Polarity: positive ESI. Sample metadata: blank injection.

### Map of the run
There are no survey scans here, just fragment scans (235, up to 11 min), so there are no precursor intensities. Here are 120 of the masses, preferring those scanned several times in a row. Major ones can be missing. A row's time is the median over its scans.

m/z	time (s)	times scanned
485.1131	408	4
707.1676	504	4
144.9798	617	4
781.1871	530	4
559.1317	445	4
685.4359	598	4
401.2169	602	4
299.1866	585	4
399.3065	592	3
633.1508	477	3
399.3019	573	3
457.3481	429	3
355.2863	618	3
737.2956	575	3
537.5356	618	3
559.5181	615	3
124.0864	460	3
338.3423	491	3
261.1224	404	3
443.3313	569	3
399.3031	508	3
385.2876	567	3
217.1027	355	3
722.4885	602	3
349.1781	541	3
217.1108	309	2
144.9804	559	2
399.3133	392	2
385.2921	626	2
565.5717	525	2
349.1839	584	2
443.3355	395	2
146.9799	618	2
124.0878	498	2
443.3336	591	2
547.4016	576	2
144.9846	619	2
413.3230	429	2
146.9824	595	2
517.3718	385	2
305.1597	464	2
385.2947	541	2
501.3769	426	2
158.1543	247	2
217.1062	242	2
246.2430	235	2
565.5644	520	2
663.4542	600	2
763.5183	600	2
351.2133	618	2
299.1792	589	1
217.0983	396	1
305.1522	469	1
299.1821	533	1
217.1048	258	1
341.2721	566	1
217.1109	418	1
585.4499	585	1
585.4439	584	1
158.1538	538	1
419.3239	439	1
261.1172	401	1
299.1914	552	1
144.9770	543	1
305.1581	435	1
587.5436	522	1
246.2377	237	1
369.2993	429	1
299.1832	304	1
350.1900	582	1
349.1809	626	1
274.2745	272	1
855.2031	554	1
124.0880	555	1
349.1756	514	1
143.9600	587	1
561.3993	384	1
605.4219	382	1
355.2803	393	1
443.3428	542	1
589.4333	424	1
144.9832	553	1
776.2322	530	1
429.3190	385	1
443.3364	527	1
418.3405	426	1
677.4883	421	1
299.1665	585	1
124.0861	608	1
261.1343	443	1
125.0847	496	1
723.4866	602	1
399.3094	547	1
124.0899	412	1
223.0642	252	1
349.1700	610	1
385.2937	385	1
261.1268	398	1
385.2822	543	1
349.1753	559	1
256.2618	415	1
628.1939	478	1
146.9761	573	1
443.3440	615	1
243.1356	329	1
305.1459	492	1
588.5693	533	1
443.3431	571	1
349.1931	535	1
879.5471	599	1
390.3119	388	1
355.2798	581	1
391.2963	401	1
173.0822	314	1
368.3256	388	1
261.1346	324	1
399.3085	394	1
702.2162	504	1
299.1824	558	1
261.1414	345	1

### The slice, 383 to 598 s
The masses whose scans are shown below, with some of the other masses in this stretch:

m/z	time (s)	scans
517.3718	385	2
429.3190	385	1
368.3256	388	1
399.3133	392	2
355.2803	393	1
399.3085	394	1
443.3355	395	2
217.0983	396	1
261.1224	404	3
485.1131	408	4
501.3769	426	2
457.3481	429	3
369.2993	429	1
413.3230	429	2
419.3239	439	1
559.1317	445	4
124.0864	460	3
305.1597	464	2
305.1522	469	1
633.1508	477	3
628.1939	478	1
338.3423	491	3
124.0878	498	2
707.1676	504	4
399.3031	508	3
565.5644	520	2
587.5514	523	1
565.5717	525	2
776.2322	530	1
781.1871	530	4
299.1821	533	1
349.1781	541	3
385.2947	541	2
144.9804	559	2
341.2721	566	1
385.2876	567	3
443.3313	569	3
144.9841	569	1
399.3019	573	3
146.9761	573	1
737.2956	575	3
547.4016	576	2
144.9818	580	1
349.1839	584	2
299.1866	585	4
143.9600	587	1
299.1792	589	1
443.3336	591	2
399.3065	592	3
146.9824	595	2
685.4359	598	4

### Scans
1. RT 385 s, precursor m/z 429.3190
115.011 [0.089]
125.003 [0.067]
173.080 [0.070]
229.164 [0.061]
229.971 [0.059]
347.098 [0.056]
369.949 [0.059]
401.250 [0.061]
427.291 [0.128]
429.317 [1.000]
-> Ion formula probably C22H46NaO6+. This scan alone may not settle the call.

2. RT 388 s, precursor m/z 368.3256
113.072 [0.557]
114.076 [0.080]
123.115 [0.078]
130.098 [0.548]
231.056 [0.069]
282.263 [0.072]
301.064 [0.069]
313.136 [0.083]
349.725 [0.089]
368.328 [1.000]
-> Likely formula C21H41N3O2 ([M+H]+, ion C21H42N3O2+). This scan alone may not settle the call. (p = 0.77).
Peak formulas, by exact mass:
m/z 113.072 C5H9N2O+
m/z 368.328 precursor
Structure candidates for C21H41N3O2 [M+H]+, most likely first:
CCCCCCCCCCCCCCCC(=O)NCCN1CCNC1=O (in silico) (0.17)
none of these (0.83)

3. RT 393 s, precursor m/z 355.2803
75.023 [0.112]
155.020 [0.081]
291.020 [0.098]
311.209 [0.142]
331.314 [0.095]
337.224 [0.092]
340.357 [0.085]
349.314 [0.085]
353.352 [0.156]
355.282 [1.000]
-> Ion formula probably C19H40NaO4+. Another ion of the same compound would help confirm this.

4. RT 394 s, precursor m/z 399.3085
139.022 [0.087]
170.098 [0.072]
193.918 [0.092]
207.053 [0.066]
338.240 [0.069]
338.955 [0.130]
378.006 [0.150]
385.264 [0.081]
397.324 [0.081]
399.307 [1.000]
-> Ion formula probably C21H44NaO5+. Another ion of the same compound would help confirm this.

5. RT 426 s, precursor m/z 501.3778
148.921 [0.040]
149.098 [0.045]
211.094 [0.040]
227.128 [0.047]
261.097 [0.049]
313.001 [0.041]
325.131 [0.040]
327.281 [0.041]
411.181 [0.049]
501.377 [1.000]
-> Ion formula probably C26H54NaO7+. Another ion of the same compound would help confirm this.

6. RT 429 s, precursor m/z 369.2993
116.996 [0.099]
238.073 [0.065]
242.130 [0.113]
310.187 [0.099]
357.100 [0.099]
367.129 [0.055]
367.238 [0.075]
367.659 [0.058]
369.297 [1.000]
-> Ion formula probably C20H42NaO4+. Another ion of the same compound would help confirm this.

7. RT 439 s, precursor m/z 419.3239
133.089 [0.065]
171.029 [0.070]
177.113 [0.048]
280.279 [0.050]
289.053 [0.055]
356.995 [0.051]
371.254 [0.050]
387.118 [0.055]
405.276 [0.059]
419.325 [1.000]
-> Ion formula probably C23H44N2NaO3+. Another ion of the same compound would help confirm this.

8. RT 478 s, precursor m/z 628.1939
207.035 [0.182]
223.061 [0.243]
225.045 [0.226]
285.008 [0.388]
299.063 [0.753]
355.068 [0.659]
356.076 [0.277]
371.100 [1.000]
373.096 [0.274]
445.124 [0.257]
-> Reads as siloxane background ion. This scan alone may not settle the call. (p = 0.93)

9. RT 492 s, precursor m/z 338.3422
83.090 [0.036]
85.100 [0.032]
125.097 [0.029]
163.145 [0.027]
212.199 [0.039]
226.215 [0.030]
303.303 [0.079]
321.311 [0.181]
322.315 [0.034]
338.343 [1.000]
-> Ion formula C22H44NO+; adduct and structure open.

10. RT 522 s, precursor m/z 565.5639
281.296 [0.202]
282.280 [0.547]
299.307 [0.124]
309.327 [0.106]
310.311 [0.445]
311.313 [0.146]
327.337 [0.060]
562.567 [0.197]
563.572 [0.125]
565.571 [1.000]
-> Candidate ion formulas, none certain: C36H73N2O2+, score 0.11. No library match.

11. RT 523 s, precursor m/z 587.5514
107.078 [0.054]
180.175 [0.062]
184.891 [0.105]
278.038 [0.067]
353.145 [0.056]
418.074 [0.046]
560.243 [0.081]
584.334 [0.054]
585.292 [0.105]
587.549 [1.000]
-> Ion formula probably C36H72N2NaO2+. Another ion of the same compound would help confirm this.

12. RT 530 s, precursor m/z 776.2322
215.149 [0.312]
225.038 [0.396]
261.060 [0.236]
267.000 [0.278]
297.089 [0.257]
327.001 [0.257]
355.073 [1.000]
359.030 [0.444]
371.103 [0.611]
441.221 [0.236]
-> Reads as siloxane background ion. This scan alone may not settle the call. (p = 0.93)

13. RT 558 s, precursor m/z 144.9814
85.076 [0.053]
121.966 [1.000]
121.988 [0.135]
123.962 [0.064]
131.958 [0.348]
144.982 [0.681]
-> Ion formula probably C2H7ClO3P+. This scan alone may not settle the call. Much of the strong signal is not assigned to this ion.

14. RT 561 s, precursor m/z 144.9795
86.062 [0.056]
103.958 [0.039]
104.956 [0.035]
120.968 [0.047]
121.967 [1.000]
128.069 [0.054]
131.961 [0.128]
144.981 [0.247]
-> Reads as inorganic or metal-containing ion. (p = 0.80)

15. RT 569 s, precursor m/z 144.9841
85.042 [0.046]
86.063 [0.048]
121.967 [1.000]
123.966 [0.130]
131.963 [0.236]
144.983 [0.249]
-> Reads as inorganic or metal-containing ion. This scan alone may not settle the call. (p = 0.78)

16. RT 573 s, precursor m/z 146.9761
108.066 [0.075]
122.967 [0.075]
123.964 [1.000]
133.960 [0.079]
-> Reads as inorganic or metal-containing ion. (p = 0.80)

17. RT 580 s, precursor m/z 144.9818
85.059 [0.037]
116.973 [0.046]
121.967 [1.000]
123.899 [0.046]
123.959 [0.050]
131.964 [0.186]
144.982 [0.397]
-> Reads as inorganic or metal-containing ion. (p = 0.80)

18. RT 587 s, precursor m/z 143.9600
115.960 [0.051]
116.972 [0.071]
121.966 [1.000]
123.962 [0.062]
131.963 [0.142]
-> Reads as inorganic or metal-containing ion. (p = 0.80)

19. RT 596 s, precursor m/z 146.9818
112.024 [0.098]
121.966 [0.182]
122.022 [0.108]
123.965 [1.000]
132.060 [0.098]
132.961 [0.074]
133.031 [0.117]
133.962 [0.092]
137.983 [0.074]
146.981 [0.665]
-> Reads as inorganic or metal-containing ion. (p = 0.65)

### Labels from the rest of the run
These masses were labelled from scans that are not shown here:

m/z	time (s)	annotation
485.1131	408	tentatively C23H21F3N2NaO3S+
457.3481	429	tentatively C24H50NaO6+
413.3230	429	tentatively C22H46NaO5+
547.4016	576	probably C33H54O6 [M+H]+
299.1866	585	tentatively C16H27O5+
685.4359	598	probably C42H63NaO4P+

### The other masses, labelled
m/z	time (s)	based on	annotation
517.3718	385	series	probably a PEG-type polymer or detergent, in a series 44.026 Da apart in neutral mass
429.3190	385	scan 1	tentatively C22H46NaO6+, in a PEG-type series, so probably a contaminant
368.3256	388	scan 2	probably C21H41N3O2 [M+H]+
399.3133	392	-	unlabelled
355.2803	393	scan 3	tentatively C19H40NaO4+
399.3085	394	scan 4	tentatively C21H44NaO5+
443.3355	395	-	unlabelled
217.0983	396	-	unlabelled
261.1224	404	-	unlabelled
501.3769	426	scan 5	tentatively C26H54NaO7+
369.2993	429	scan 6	tentatively C20H42NaO4+
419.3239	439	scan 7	tentatively C23H44N2NaO3+
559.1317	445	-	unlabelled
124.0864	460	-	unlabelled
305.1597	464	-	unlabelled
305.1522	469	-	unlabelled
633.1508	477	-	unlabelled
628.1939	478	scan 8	probably a siloxane background ion
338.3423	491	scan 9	probably C22H44NO+
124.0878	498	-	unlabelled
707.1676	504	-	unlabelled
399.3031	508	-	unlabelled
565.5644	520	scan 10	unlabelled
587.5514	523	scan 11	tentatively C36H72N2NaO2+
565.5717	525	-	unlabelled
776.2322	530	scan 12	probably a siloxane background ion
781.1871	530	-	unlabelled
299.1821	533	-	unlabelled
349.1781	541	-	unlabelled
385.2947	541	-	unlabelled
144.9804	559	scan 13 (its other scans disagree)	tentatively C2H7ClO3P+ (the spectrum may be mixed)
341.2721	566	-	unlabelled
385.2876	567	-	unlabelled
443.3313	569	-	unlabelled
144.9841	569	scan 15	probably an inorganic or metal-containing ion
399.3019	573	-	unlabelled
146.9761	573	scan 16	probably an inorganic or metal-containing ion
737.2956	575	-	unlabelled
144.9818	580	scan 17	probably an inorganic or metal-containing ion
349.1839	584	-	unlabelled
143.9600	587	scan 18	probably an inorganic or metal-containing ion
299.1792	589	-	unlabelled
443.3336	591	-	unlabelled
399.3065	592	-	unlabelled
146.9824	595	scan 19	probably an inorganic or metal-containing ion